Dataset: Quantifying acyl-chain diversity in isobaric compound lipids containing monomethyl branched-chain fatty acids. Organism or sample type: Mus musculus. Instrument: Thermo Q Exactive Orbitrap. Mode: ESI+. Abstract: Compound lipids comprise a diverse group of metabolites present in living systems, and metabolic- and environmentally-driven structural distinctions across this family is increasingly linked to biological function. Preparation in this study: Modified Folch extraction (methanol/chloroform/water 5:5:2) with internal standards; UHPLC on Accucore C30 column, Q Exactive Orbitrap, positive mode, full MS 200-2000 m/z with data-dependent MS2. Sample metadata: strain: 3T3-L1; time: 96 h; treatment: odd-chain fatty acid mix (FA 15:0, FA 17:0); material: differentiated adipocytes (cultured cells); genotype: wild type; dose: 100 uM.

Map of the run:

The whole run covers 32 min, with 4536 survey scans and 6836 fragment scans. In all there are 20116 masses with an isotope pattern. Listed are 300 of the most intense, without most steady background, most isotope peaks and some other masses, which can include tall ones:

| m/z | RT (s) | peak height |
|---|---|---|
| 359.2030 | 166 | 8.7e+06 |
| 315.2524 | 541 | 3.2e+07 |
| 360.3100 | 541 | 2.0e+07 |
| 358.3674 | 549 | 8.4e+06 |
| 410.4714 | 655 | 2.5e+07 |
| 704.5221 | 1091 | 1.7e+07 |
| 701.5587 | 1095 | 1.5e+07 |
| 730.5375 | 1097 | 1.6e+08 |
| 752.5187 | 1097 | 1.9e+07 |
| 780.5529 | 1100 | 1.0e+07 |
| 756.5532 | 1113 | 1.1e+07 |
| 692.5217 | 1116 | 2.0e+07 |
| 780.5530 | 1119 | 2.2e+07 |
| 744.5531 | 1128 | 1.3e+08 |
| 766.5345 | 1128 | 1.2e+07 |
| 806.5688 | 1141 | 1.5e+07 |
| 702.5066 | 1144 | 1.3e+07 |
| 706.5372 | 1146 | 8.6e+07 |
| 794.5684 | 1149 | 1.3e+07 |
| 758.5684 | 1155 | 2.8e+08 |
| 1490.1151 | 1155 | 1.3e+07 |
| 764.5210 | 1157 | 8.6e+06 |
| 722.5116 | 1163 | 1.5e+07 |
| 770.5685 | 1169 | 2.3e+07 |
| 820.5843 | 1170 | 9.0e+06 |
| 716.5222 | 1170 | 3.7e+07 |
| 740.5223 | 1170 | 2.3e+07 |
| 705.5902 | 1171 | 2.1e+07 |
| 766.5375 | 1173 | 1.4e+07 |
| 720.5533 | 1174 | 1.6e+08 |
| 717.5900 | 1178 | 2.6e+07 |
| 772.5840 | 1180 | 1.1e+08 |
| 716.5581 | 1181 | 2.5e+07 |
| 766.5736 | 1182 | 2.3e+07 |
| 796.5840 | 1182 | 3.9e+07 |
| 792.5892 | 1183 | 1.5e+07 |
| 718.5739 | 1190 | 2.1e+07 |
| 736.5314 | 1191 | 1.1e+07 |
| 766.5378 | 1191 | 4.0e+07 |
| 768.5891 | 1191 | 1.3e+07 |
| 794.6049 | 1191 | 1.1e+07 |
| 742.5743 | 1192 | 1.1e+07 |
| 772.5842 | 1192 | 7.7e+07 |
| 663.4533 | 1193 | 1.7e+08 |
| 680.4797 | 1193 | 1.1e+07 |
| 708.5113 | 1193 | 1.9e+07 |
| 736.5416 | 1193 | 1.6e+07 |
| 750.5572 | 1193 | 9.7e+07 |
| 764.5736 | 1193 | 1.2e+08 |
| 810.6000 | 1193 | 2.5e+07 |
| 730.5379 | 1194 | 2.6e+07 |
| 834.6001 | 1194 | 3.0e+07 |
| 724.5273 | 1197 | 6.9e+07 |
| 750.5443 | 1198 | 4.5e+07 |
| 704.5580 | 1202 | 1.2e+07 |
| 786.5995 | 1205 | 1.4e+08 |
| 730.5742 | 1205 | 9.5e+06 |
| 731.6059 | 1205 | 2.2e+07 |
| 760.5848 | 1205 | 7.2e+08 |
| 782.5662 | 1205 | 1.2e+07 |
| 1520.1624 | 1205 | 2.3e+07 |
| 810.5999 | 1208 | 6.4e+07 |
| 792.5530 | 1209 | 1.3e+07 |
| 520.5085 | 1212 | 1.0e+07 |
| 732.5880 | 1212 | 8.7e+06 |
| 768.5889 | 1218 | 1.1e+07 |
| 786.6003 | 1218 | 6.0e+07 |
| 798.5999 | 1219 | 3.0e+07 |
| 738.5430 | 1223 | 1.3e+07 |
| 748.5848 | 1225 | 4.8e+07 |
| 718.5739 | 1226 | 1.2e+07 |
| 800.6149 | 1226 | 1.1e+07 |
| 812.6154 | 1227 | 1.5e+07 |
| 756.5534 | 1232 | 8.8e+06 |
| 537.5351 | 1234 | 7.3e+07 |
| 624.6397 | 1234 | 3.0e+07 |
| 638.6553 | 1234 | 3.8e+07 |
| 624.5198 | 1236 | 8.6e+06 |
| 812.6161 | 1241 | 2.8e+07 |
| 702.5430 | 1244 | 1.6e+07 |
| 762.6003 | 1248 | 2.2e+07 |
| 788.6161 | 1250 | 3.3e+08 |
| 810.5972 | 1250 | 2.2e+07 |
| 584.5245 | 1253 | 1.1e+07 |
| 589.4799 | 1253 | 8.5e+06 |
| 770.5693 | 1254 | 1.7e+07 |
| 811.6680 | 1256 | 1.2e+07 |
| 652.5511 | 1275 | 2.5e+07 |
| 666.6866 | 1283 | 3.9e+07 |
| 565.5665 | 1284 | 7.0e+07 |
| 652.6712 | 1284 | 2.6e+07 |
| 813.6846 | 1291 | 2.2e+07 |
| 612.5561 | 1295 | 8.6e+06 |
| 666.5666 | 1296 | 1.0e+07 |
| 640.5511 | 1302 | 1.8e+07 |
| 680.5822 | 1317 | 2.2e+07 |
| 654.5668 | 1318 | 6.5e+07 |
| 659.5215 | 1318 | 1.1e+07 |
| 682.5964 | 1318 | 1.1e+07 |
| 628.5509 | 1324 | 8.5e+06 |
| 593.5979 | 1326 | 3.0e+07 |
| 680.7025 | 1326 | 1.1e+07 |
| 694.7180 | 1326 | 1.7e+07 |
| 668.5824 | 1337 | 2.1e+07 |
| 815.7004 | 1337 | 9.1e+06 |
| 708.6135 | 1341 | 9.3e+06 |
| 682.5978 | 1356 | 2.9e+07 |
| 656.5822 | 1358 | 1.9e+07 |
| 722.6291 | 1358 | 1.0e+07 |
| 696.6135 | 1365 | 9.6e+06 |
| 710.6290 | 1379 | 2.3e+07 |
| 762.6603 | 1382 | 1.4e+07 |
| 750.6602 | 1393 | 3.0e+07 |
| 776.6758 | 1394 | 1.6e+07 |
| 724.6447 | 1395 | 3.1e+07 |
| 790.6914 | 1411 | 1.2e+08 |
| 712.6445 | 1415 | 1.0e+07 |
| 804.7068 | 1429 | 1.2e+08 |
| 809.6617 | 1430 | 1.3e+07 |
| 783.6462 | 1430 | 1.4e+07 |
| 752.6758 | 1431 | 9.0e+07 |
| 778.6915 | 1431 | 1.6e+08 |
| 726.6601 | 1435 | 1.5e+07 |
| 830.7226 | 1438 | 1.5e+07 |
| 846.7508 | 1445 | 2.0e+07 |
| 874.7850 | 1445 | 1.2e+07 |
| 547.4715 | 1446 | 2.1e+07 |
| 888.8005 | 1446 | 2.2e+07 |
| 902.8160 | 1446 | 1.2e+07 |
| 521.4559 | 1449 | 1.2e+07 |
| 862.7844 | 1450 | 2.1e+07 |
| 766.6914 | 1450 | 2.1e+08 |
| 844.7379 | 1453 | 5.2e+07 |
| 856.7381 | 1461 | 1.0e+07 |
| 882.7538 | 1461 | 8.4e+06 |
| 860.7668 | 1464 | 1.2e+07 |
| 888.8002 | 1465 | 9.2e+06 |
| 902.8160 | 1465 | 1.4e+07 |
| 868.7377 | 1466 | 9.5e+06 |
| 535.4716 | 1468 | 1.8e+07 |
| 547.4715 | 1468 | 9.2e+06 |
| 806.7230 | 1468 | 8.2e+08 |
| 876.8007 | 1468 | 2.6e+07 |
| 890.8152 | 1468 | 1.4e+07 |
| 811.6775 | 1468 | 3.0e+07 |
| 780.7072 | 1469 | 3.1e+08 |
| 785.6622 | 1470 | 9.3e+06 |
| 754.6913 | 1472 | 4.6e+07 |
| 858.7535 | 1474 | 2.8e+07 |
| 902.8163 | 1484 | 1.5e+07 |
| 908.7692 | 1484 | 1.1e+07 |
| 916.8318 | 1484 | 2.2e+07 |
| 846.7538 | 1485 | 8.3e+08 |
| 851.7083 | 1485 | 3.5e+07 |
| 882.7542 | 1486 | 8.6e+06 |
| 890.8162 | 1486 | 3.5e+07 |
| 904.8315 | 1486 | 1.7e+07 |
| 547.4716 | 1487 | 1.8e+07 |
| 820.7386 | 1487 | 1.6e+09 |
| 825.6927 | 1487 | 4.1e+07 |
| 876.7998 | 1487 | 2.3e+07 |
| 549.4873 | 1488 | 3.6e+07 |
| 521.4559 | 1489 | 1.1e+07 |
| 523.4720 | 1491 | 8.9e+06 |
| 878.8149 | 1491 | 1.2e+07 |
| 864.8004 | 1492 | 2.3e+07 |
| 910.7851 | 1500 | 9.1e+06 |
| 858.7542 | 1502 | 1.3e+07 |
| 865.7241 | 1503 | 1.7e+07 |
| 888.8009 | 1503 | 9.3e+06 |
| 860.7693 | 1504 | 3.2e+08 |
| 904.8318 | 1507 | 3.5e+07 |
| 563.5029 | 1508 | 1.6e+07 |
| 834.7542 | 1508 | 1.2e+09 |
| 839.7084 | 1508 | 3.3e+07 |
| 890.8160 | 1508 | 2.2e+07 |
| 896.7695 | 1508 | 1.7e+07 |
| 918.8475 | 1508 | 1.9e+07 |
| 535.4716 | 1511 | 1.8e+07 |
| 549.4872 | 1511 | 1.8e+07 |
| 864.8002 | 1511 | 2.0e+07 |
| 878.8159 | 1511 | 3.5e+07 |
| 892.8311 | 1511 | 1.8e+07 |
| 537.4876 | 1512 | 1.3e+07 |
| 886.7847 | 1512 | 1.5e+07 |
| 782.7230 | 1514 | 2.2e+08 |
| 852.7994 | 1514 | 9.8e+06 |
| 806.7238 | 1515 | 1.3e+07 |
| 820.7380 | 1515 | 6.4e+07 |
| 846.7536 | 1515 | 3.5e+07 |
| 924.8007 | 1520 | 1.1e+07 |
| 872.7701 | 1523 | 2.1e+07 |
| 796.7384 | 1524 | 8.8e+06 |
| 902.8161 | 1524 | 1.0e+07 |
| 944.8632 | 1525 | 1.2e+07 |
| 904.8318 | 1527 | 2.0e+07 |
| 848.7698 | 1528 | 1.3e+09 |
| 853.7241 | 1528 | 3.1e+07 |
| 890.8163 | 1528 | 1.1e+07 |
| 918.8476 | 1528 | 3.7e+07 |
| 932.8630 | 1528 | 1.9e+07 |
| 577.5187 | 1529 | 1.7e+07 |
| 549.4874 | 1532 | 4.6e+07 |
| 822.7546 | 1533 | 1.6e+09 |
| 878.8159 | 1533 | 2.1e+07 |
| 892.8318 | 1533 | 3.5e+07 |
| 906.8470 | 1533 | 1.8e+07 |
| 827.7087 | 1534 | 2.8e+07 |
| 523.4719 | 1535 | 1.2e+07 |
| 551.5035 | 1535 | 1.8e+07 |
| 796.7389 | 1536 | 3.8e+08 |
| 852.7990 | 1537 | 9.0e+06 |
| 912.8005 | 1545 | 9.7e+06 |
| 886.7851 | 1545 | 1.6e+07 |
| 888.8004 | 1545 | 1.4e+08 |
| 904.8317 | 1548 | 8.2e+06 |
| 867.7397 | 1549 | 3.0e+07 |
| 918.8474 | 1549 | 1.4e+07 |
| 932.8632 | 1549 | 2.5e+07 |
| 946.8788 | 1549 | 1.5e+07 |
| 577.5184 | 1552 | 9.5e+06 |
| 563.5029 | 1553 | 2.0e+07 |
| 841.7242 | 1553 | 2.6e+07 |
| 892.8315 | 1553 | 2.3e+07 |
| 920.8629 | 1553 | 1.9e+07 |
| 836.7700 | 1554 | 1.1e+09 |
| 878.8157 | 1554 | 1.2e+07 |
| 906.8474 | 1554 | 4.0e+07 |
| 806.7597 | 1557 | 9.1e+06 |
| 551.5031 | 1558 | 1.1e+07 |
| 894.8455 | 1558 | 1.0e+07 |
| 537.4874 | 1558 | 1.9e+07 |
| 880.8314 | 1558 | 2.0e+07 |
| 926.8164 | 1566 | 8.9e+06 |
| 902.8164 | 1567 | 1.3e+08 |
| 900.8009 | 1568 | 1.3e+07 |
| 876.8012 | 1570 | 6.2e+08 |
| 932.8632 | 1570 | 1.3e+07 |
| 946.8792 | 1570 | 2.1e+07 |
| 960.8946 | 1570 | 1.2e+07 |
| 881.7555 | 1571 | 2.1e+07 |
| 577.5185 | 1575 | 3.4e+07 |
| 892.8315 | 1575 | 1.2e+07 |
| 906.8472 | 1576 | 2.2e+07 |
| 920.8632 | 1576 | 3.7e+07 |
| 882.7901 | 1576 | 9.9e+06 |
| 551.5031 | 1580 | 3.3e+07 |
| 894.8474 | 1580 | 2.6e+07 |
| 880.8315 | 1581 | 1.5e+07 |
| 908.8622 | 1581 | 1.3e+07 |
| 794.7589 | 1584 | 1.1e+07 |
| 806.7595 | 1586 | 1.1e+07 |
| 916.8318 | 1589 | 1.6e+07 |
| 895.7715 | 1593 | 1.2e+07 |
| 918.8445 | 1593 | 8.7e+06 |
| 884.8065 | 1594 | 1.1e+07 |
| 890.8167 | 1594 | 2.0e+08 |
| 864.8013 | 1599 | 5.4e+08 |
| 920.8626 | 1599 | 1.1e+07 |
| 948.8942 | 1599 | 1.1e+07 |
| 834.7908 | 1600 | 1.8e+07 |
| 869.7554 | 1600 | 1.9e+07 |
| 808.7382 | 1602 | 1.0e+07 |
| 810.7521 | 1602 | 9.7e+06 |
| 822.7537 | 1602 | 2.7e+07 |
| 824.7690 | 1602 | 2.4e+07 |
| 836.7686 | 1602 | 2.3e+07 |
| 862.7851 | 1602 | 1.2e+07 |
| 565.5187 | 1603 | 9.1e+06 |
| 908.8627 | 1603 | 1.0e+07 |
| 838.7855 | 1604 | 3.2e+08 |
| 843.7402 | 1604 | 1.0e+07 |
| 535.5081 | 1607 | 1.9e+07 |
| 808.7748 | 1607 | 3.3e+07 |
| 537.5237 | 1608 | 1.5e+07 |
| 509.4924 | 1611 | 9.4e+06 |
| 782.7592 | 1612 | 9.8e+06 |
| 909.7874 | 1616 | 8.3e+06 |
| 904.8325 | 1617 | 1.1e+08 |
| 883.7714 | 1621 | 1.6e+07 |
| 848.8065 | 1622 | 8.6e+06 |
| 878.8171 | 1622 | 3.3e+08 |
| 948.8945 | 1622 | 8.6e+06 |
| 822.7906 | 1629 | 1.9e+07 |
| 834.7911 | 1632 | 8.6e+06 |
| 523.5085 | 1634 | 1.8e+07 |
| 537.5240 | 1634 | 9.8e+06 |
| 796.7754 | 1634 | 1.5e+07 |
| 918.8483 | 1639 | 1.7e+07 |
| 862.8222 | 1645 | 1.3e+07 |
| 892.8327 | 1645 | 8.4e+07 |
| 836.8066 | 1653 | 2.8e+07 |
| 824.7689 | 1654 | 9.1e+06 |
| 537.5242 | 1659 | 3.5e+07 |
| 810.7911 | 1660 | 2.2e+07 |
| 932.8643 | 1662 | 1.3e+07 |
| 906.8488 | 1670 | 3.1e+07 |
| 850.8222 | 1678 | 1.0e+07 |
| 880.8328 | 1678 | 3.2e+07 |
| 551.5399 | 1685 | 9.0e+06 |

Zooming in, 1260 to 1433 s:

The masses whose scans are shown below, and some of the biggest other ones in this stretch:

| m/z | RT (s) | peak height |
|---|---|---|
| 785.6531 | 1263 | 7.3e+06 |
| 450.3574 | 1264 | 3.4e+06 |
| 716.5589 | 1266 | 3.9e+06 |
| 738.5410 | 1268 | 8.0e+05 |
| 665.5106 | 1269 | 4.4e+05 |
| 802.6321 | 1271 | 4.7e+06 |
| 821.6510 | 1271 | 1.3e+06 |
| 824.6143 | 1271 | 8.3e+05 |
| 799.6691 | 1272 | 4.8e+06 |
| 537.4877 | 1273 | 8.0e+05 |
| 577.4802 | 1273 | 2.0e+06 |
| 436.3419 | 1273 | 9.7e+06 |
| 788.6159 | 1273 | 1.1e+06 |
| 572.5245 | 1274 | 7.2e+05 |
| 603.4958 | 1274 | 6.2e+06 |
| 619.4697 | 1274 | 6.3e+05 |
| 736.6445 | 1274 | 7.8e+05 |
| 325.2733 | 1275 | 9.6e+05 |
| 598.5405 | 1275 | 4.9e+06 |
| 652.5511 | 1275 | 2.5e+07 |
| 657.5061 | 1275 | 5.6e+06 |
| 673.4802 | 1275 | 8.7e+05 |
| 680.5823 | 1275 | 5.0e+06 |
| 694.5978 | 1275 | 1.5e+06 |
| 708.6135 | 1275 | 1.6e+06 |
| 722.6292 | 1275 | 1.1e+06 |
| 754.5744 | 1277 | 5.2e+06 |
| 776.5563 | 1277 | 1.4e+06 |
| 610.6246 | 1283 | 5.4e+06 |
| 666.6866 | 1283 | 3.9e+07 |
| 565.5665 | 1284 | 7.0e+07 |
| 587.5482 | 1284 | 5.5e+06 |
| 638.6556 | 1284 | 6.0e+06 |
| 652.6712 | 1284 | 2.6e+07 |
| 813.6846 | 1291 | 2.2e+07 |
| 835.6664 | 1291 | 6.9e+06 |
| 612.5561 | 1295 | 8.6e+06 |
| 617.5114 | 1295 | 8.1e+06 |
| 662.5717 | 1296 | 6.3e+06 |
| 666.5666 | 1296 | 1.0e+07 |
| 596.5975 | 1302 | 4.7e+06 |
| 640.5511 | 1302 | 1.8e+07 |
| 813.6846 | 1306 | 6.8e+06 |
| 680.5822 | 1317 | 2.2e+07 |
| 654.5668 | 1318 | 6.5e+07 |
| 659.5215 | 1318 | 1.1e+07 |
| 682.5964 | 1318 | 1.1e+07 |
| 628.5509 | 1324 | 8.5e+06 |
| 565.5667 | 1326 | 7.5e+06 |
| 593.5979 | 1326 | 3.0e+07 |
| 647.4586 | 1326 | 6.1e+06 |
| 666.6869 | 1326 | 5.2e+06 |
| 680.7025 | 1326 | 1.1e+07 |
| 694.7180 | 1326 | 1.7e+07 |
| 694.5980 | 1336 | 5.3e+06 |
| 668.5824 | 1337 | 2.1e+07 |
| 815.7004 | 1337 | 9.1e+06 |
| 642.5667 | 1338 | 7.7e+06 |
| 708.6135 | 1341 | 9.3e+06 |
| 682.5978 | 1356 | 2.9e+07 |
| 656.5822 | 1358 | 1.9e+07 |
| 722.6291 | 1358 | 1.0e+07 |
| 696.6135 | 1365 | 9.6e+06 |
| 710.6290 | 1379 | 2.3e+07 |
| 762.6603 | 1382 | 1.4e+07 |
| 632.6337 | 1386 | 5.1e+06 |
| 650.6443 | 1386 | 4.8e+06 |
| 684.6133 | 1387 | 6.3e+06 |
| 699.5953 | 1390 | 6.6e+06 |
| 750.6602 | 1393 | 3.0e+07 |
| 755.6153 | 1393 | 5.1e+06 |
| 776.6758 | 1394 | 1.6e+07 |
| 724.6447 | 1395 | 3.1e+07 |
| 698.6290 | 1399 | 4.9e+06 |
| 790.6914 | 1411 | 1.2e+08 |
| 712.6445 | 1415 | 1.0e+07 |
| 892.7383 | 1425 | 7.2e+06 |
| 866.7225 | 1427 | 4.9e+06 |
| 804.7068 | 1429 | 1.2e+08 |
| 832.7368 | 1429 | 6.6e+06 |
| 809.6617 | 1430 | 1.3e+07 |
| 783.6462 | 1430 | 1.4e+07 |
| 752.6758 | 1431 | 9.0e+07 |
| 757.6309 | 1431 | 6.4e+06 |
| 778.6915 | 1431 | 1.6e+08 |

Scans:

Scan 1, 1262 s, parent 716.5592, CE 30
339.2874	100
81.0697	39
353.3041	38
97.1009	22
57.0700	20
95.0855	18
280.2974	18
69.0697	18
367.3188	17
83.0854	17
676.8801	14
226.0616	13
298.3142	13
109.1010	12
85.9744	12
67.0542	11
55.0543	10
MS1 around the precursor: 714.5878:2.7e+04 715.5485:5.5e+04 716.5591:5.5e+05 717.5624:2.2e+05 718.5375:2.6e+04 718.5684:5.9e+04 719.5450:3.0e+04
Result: Ion formula C40H79NO7P+; adduct and structure open.
Assigned peaks:
367.3188 C23H43O3+
353.3041 C22H41O3+
339.2874 C21H39O3+
226.0616 C10H13NO3P+
109.1010 C8H13+
97.1009 C7H13+
95.0855 C7H11+
83.0854 C6H11+
81.0697 C6H9+
69.0697 C5H9+
67.0542 C5H7+
57.0700 C4H9+
55.0543 C4H7+

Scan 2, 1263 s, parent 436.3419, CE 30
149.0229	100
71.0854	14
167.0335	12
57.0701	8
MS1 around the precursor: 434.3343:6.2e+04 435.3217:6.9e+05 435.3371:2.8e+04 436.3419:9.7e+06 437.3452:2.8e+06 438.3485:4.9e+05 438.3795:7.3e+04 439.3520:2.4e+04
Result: Ion C26H46NO4+, likely [M+NH4]+ of C26H42O4; structure open. Class: Benzene and substituted derivatives.
Assigned peaks:
167.0335 C8H7O4+
149.0229 C8H5O3+
71.0854 C5H11+
57.0701 C4H9+
Possible structures for C26H42O4 [M+NH4]+ (probability):
Dinonyl phthalate, CCCCCCCCCOC(=O)c1ccccc1C(=O)OCCCCCCCCC, p=11%
Octyl decyl phthalate, CCCCCCCCCCOC(=O)c1ccccc1C(=O)OCCCCCCCC, p=5%
1-O-heptyl 2-O-undecyl benzene-1,2-dicarboxylate, CCCCCCCCCCCOC(=O)c1ccccc1C(=O)OCCCCCCC, p=4%
bis(2-ethylheptyl) benzene-1,2-dicarboxylate, CCCCCC(CC)COC(=O)c1ccccc1C(=O)OCC(CC)CCCCC, p=3%
other, p=77%

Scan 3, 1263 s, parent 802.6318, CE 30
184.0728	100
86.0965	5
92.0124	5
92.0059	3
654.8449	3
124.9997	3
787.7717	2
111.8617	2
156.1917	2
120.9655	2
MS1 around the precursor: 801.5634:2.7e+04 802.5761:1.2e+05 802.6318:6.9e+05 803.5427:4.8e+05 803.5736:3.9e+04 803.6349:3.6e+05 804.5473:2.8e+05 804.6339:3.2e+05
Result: Level 3: PC 37:1 | C45H88NO8P | [M+H]+.
Assigned peaks:
184.0728 C5H15NO4P+
86.0965 C5H12N+

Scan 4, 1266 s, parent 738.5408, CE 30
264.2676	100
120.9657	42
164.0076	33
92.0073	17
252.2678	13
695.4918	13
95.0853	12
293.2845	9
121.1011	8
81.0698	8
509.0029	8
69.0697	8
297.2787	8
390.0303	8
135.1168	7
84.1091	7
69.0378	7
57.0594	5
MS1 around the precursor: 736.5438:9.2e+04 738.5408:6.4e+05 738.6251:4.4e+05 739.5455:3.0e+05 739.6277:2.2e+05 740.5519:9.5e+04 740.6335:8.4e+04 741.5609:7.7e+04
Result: Ion formula probably C40H78NNaO7P+. Another ion of the same compound would help confirm this.
Assigned peaks:
297.2787 C19H37O2+
264.2676 C18H34N+
252.2678 C17H34N+
164.0076 C2H8NNaO4P+
135.1168 C10H15+
121.1011 C9H13+
95.0853 C7H11+
81.0698 C6H9+
69.0697 C5H9+

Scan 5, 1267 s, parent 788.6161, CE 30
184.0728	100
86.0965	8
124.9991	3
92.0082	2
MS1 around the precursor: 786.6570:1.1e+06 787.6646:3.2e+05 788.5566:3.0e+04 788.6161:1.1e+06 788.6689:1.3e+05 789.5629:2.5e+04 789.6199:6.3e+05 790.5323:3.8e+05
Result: Lipid: PC 36:1 (C44H86NO8P, [M+H]+).
Assigned peaks:
184.0728 C5H15NO4P+
86.0965 C5H12N+

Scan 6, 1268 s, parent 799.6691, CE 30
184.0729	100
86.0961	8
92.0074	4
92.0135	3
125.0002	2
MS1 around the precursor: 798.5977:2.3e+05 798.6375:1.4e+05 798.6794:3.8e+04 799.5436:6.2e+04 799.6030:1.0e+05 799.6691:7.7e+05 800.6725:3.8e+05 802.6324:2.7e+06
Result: SM 41:2;O2, C46H91N2O6P, [M+H]+; sphingomyelin by its class-specific fragments.
Assigned peaks:
184.0729 C5H15NO4P+
86.0961 C5H12N+

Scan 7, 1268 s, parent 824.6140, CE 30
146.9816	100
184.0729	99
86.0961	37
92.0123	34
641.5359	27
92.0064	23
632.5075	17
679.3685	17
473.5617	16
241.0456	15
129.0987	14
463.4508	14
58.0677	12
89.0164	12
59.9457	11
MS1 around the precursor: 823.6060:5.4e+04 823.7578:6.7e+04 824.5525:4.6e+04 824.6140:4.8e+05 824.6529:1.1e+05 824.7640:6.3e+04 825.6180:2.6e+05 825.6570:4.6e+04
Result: Comes out with scan 3, and the two masses fit one molecule, C45H88NO8P, as [M+H]+ there and [M+Na]+ here. That would make the ion C45H88NNaO8P+.
Assigned peaks:
463.4508 C31H59O2+
146.9816 C2H5NaO4P+
86.0961 C5H12N+

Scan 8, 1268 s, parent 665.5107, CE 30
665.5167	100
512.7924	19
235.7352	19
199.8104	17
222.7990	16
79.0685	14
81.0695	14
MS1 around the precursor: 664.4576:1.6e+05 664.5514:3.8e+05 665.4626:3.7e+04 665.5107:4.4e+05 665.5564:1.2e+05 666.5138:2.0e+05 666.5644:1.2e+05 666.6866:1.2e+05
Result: Reads as inorganic or metal-containing ion.

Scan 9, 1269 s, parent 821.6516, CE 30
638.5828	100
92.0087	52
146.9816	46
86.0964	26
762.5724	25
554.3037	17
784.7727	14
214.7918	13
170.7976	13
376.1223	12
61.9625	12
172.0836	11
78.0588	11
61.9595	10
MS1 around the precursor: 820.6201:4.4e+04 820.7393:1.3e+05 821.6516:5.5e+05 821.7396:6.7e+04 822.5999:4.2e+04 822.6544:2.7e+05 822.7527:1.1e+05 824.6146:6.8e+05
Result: Comes out with scan 6, and the two masses fit one molecule, C46H91N2O6P, as [M+H]+ there and [M+Na]+ here. That would make the ion C46H91N2NaO6P+.
Assigned peaks:
638.5828 C41H77NNaO2+
146.9816 C2H5NaO4P+
86.0964 C5H12N+

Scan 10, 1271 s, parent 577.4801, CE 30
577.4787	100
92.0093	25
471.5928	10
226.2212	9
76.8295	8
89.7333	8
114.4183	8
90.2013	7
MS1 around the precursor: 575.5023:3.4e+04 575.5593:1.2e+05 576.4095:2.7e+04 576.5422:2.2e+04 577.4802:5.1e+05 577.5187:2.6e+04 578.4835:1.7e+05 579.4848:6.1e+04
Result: Ion formula C34H66NaO5+; adduct and structure open. Another ion of the same compound would help confirm this.

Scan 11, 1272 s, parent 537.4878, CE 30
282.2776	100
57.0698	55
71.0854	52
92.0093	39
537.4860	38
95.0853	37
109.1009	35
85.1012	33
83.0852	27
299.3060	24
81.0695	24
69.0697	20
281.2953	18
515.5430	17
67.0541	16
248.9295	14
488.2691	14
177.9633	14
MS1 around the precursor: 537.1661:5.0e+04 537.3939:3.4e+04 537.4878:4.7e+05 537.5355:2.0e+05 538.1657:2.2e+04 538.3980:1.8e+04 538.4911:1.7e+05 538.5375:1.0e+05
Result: Ion formula C34H65O4+; adduct and structure open. Class: Glycerolipids. This scan alone may not settle the call.
Assigned peaks:
537.4860 C34H65O4+ precursor
109.1009 C8H13+
95.0853 C7H11+
85.1012 C6H13+
83.0852 C6H11+
81.0695 C6H9+
71.0854 C5H11+
69.0697 C5H9+
67.0541 C5H7+
57.0698 C4H9+

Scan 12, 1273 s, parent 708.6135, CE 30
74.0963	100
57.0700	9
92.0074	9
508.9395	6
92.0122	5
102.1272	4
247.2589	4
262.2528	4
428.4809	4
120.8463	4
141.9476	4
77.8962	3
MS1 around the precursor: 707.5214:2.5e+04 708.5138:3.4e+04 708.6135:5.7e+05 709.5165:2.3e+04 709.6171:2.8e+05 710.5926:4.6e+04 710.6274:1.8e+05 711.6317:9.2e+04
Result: Formula candidates: C43H82NO6+, score 0.85. Under C43H82NO6+: assigned ions: 262.2528 C18H32N+, 57.0700 C4H9+.

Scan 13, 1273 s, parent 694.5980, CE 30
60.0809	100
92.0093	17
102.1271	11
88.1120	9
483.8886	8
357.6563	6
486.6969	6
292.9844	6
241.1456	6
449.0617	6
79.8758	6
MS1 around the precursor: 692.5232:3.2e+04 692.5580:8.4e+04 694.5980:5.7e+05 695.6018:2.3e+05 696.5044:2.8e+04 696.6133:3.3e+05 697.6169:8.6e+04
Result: Ion formula probably C42H80NO6+. This scan alone may not settle the call.
Assigned peaks:
102.1271 C6H16N+
88.1120 C5H14N+
60.0809 C3H10N+

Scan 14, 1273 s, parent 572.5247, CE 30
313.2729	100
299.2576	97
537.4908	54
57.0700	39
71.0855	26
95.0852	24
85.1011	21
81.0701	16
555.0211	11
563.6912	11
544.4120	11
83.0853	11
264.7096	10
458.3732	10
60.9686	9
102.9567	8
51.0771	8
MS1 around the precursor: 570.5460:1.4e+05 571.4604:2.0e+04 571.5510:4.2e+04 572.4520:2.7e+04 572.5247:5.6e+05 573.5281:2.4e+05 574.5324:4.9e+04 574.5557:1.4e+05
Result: Ion formula probably C34H70NO5+.
Assigned peaks:
313.2729 C19H37O3+
299.2576 C18H35O3+
95.0852 C7H11+
85.1011 C6H13+
83.0853 C6H11+
81.0701 C6H9+
71.0855 C5H11+
57.0700 C4H9+

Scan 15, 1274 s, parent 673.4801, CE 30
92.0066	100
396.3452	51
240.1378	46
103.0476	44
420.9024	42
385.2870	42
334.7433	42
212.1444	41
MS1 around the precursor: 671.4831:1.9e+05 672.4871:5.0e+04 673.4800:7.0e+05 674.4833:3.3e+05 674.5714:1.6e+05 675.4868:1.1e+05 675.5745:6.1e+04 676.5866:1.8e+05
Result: Ion formula C39H70KO6+; adduct and structure open. Another ion of the same compound would help confirm this. Much of the strong signal is not assigned to this ion.

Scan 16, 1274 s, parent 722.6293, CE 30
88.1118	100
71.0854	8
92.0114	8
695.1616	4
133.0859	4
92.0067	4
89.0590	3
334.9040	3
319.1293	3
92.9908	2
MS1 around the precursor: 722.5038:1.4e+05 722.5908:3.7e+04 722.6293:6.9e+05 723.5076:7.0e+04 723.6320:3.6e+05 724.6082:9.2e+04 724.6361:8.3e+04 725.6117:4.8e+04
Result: By mass alone: 88.1118 C5H14N+, 71.0854 C5H11+.

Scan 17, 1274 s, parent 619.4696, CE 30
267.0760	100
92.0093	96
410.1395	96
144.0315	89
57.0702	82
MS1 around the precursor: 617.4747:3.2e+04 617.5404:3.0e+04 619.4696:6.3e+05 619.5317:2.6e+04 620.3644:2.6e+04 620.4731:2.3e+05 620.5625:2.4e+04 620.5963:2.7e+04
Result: Ion formula C36H68KO5+; adduct and structure open. Another ion of the same compound would help confirm this.

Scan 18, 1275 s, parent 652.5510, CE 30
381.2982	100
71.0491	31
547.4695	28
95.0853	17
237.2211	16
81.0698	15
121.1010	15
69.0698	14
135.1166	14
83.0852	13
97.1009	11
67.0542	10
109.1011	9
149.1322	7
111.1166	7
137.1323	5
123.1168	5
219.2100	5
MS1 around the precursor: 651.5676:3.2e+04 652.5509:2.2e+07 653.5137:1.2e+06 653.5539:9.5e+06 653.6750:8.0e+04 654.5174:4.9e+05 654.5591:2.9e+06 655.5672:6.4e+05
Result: Comes out with scan 15, and the two masses fit one molecule, C39H70O6, as [M+K]+ there and [M+NH4]+ here. So this ion is probably C39H74NO6+.
Assigned peaks:
547.4695 C35H63O4+
381.2982 C23H41O4+
237.2211 C16H29O+
219.2100 C16H27+
149.1322 C11H17+
137.1323 C10H17+
135.1166 C10H15+
123.1168 C9H15+
121.1010 C9H13+
111.1166 C8H15+
109.1011 C8H13+
97.1009 C7H13+
95.0853 C7H11+
83.0852 C6H11+
81.0698 C6H9+
71.0491 C4H7O+
69.0698 C5H9+
67.0542 C5H7+

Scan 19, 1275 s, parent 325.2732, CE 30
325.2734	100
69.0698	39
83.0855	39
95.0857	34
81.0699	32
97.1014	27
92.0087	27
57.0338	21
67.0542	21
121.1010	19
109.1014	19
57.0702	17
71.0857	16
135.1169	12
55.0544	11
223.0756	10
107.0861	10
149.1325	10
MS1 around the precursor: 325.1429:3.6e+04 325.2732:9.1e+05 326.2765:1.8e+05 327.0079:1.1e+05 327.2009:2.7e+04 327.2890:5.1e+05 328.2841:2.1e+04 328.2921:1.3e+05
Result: Ion C20H37O3+, likely [M+H-H2O]+ of C20H38O4; structure open. Class: Glycerolipids.
Assigned peaks:
325.2734 C20H37O3+ precursor
149.1325 C11H17+
135.1169 C10H15+
121.1010 C9H13+
109.1014 C8H13+
107.0861 C8H11+
97.1014 C7H13+
95.0857 C7H11+
83.0855 C6H11+
81.0699 C6H9+
71.0857 C5H11+
69.0698 C5H9+
67.0542 C5H7+
57.0702 C4H9+
57.0338 C3H5O+
55.0544 C4H7+

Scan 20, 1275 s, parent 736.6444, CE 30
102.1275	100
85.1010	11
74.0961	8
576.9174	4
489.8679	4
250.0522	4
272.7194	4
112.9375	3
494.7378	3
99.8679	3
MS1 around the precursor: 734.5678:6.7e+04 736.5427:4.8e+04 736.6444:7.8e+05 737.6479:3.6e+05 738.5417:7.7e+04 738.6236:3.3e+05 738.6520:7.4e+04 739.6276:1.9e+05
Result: Ion formula probably C45H86NO6+.
Assigned peaks:
85.1010 C6H13+

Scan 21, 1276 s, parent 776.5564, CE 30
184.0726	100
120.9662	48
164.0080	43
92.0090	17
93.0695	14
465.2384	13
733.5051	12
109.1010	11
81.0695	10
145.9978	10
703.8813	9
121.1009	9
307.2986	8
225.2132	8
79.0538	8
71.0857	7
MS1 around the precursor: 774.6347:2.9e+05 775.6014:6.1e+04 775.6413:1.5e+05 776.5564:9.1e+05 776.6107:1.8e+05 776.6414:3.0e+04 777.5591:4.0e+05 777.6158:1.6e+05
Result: Ion formula probably C43H80NNaO7P+. This scan alone may not settle the call.
Assigned peaks:
307.2986 C21H39O+
164.0080 C2H8NNaO4P+
145.9978 C2H6NNaO3P+
121.1009 C9H13+
109.1010 C8H13+
93.0695 C7H9+
81.0695 C6H9+
79.0538 C6H7+
71.0857 C5H11+

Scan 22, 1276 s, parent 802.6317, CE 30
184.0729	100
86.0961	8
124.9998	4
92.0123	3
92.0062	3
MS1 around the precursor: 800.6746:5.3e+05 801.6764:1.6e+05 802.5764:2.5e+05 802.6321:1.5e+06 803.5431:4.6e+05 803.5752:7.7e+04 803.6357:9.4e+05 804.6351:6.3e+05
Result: Level 3: PC 37:1 | C45H88NO8P | [M+H]+.
Assigned peaks:
184.0729 C5H15NO4P+
86.0961 C5H12N+

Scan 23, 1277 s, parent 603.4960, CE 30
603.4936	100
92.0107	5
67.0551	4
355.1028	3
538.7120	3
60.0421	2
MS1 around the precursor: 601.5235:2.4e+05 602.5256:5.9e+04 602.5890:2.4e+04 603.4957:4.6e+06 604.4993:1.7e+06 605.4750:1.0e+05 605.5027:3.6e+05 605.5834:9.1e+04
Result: Elutes with scan 17, and the two masses fit one molecule, C36H68O5, as [M+K]+ there and [M+Na]+ here. So this ion is probably C36H68NaO5+.

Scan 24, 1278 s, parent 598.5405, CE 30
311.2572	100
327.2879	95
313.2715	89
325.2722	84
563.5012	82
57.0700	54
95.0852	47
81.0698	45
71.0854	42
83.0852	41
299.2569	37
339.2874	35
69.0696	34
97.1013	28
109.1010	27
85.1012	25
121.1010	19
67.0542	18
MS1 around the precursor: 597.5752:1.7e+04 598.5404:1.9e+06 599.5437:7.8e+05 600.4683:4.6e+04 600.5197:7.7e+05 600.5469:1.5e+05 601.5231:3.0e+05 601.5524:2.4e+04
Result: Comes out with scan 17, and together they fit one molecule, C36H68O5, as [M+K]+ there and [M+NH4]+ here. [M+NH4]+ of DG 33:1, C36H68O5 (rule-based lipid annotation). Sum composition; the individual chains are not resolved.
Assigned peaks:
563.5012 C36H67O4+ loss of H2O + NH3
339.2874 C21H39O3+
327.2879 C20H39O3+
325.2722 C20H37O3+
311.2572 C19H35O3+
299.2569 C18H35O3+
121.1010 C9H13+
109.1010 C8H13+
97.1013 C7H13+
95.0852 C7H11+
85.1012 C6H13+
83.0852 C6H11+
81.0698 C6H9+
71.0854 C5H11+
69.0696 C5H9+
67.0542 C5H7+
57.0700 C4H9+

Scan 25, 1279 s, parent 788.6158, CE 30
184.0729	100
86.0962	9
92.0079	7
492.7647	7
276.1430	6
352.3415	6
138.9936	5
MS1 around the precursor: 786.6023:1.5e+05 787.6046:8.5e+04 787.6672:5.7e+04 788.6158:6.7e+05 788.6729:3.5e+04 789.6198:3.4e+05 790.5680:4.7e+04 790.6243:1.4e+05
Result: Lipid: PC 36:1 (C44H86NO8P, [M+H]+).
Assigned peaks:
184.0729 C5H15NO4P+
86.0962 C5H12N+

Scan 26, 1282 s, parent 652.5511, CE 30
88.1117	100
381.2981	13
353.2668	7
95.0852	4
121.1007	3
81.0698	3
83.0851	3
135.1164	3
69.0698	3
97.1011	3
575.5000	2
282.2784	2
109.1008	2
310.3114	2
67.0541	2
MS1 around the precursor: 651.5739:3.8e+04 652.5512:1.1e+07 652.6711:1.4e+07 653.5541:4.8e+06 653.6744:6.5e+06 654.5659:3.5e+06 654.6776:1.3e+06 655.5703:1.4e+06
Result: Comes out with scan 15, and the two masses fit one molecule, C39H70O6, as [M+K]+ there and [M+NH4]+ here. That would make the ion C39H74NO6+.
Assigned peaks:
381.2981 C23H41O4+
353.2668 C21H37O4+
95.0852 C7H11+

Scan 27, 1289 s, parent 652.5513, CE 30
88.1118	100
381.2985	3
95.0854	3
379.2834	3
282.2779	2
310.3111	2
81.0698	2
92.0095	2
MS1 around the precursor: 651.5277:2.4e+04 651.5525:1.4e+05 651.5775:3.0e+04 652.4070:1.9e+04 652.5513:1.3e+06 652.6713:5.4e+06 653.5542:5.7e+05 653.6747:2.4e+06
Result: This mass peaks at the same time as that of scan 15, and together they fit one molecule, C39H70O6, as [M+K]+ there and [M+NH4]+ here. That would make the ion C39H74NO6+.

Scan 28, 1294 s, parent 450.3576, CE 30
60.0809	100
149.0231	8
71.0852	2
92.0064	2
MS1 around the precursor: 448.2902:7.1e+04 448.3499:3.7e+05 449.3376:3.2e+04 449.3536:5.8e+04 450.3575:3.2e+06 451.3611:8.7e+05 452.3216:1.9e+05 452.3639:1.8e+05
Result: Ion formula C27H48NO4+; adduct and structure open.
Assigned peaks:
149.0231 C8H5O3+
60.0809 C3H10N+

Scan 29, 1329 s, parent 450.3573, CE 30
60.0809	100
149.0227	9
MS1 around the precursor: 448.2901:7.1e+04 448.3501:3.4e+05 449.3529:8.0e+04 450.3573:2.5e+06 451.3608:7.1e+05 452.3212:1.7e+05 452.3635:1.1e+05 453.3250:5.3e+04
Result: Ion formula C27H48NO4+; adduct and structure open. This scan alone may not settle the call.
Assigned peaks:
149.0227 C8H5O3+
60.0809 C3H10N+

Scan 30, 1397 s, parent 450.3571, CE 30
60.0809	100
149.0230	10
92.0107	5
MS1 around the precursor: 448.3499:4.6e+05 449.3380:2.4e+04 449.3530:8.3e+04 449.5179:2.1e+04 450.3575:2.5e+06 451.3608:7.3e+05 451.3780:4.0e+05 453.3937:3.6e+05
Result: Ion formula C27H48NO4+; adduct and structure open. This scan alone may not settle the call.
Assigned peaks:
149.0230 C8H5O3+
60.0809 C3H10N+

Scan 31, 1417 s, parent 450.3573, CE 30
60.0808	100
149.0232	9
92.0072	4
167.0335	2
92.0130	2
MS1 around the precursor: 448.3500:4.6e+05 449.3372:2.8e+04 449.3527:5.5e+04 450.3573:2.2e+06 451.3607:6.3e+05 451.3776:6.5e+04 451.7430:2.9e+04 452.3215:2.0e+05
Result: Ion formula C27H48NO4+; adduct and structure open.
Assigned peaks:
149.0232 C8H5O3+
60.0808 C3H10N+

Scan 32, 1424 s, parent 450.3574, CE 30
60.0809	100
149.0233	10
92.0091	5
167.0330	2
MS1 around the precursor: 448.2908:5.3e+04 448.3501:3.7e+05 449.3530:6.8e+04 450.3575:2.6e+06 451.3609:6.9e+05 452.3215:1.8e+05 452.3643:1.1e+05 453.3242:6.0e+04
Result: Ion formula C27H48NO4+; adduct and structure open.
Assigned peaks:
149.0233 C8H5O3+
60.0809 C3H10N+

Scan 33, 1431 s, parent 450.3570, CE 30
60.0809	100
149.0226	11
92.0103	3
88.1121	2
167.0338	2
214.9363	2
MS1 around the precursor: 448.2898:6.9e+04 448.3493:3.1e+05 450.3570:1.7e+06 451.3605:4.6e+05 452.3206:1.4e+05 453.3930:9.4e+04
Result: Ion formula C27H48NO4+; adduct and structure open.
Assigned peaks:
149.0226 C8H5O3+
60.0809 C3H10N+

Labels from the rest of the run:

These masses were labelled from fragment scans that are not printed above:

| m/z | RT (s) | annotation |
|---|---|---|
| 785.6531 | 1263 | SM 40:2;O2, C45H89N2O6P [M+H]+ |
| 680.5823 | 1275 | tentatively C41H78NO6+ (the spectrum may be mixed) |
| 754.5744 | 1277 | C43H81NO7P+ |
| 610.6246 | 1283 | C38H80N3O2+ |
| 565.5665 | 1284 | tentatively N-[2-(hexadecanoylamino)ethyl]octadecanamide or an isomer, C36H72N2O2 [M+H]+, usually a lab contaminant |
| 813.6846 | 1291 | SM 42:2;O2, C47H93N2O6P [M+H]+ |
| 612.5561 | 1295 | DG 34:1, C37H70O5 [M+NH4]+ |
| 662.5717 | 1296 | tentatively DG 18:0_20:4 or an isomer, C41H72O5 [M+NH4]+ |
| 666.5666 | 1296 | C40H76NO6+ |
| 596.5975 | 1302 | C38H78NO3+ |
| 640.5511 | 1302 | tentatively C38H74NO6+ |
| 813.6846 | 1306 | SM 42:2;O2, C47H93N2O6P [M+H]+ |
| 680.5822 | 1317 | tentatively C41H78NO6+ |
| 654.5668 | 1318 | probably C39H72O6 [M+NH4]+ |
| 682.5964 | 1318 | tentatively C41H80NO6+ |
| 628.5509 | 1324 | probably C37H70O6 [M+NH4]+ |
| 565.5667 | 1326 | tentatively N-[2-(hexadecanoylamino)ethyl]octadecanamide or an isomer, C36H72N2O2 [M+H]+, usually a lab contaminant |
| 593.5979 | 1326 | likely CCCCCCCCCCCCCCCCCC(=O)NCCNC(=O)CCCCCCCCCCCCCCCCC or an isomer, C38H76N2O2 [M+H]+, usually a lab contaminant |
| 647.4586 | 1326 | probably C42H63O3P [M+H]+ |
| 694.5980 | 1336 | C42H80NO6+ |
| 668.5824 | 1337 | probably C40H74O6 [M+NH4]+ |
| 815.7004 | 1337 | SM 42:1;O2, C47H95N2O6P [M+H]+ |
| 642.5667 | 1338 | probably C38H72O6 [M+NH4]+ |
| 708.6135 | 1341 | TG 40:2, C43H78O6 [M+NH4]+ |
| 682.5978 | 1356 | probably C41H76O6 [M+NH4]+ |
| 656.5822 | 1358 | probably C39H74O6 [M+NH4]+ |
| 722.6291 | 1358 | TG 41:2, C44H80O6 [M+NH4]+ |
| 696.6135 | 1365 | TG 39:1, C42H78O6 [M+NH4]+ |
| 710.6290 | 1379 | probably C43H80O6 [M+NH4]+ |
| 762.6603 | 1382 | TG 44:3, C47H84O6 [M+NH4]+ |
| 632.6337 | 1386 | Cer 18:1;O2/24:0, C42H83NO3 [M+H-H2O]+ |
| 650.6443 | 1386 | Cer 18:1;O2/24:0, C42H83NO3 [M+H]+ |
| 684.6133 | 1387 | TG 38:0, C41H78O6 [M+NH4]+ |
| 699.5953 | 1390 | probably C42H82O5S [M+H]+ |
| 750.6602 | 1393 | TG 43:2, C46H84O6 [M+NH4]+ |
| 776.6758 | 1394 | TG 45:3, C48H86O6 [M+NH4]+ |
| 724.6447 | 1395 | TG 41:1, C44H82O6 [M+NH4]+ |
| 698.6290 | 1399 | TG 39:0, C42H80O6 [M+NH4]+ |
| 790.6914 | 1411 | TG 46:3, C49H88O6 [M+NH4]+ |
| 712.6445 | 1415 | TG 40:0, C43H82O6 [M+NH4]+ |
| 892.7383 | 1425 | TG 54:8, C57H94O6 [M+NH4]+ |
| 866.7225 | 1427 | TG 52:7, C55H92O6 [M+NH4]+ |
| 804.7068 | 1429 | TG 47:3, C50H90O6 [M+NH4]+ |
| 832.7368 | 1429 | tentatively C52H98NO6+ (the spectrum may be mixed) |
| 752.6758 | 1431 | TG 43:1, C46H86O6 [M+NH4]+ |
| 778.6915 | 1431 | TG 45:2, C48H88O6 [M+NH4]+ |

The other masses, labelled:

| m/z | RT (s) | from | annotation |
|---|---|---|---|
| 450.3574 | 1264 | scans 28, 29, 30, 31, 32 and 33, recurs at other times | C27H48NO4+ (perhaps background, or a peak's tail) |
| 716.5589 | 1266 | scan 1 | C40H79NO7P+ |
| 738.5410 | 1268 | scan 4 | tentatively C40H78NNaO7P+ |
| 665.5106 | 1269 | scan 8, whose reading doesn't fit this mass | not assigned |
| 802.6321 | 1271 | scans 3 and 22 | PC 37:1, C45H88NO8P [M+H]+ |
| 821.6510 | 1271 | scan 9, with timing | probably [M+Na]+ of the molecule that gives 799.6691 (SM 41:2;O2) |
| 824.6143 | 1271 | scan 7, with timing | probably [M+Na]+ of the molecule that gives 802.6321 (PC 37:1) |
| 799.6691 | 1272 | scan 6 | SM 41:2;O2, C46H91N2O6P [M+H]+ |
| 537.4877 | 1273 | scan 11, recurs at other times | probably C34H65O4+ (perhaps background, or a peak's tail) |
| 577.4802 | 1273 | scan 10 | probably C34H66NaO5+ |
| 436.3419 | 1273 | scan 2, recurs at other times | probably C26H42O4 [M+NH4]+ (perhaps background, or a peak's tail) |
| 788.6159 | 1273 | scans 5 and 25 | PC 36:1, C44H86NO8P [M+H]+ |
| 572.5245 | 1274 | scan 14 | tentatively C34H70NO5+ |
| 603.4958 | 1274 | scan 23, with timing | probably [M+Na]+ of the molecule that gives 598.5405 (DG 33:1) |
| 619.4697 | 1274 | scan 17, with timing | probably [M+K]+ of the molecule that gives 598.5405 (DG 33:1) |
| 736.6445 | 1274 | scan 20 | tentatively C45H86NO6+ |
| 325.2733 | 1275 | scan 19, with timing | C20H37O3+, probably an in-source fragment of the molecule that gives 598.5405 (DG 33:1) |
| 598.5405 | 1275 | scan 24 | DG 33:1, C36H68O5 [M+NH4]+ |
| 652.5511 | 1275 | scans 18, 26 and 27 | tentatively C39H74NO6+, which with 657.5061 and 673.4802 fits [M+NH4]+ of C39H70O6 |
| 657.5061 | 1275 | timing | probably [M+Na]+ of the molecule that gives 652.5511 (tentatively C39H70O6) |
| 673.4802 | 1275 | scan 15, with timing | probably [M+K]+ of the molecule that gives 652.5511 (tentatively C39H70O6) |
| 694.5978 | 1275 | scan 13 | tentatively C42H80NO6+ |
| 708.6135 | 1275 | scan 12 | not assigned |
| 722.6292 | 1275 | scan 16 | not assigned |
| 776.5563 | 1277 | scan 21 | tentatively C43H80NNaO7P+ |
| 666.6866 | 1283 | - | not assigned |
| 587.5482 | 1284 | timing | probably [M+Na]+ of the molecule that gives 565.5665 (tentatively N-[2-(hexadecanoylamino)ethyl]octadecanamide or an isomer), usually a lab contaminant |
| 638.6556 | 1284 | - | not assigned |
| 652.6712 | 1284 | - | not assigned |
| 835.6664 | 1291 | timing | probably [M+Na]+ of the molecule that gives 813.6846 (SM 42:2;O2) |
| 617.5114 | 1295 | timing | probably [M+Na]+ of the molecule that gives 612.5561 (DG 34:1) |
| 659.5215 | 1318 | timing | probably [M+Na]+ of the molecule that gives 654.5668 (C39H72O6) |
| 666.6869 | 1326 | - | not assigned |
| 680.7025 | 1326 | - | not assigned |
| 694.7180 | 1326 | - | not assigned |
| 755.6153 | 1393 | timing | probably [M+Na]+ of the molecule that gives 750.6602 (TG 43:2) |
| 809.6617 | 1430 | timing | probably [M+Na]+ of the molecule that gives 804.7068 (TG 47:3) |
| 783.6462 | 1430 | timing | probably [M+Na]+ of the molecule that gives 778.6915 (TG 45:2) |
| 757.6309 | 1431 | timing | probably [M+Na]+ of the molecule that gives 752.6758 (TG 43:1) |

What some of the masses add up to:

- At 1271 s, 2 masses probably come from one molecule, PC 37:1 (C45H88NO8P): 802.6321 [M+H]+ and 824.6143 [M+Na]+.
- At 1272 s, 2 masses probably come from one molecule, SM 41:2;O2 (C46H91N2O6P): 799.6691 [M+H]+ and 821.6510 [M+Na]+.
- At 1275 s, 4 masses probably come from one molecule, DG 33:1 (C36H68O5): 598.5405 [M+NH4]+, 603.4958 [M+Na]+, 619.4697 [M+K]+ and 325.2733 fragment.
- At 1275 s, 3 masses probably come from one molecule, C39H70O6: 652.5511 [M+NH4]+, 657.5061 [M+Na]+ and 673.4802 [M+K]+.
- At 1284 s, 2 masses probably come from one molecule, tentatively N-[2-(hexadecanoylamino)ethyl]octadecanamide or an isomer (C36H72N2O2), usually a lab contaminant: 565.5665 [M+H]+ and 587.5482 [M+Na]+.
- At 1291 s, 2 masses probably come from one molecule, SM 42:2;O2 (C47H93N2O6P): 813.6846 [M+H]+ and 835.6664 [M+Na]+.
- At 1295 s, 2 masses probably come from one molecule, DG 34:1 (C37H70O5): 612.5561 [M+NH4]+ and 617.5114 [M+Na]+.
- At 1318 s, 2 masses probably come from one molecule, C39H72O6: 654.5668 [M+NH4]+ and 659.5215 [M+Na]+.
- At 1393 s, 2 masses probably come from one molecule, TG 43:2 (C46H84O6): 750.6602 [M+NH4]+ and 755.6153 [M+Na]+.
- At 1429 s, 2 masses probably come from one molecule, TG 47:3 (C50H90O6): 804.7068 [M+NH4]+ and 809.6617 [M+Na]+.
- At 1431 s, 2 masses probably come from one molecule, TG 45:2 (C48H88O6): 778.6915 [M+NH4]+ and 783.6462 [M+Na]+.
- At 1431 s, 2 masses probably come from one molecule, TG 43:1 (C46H86O6): 752.6758 [M+NH4]+ and 757.6309 [M+Na]+.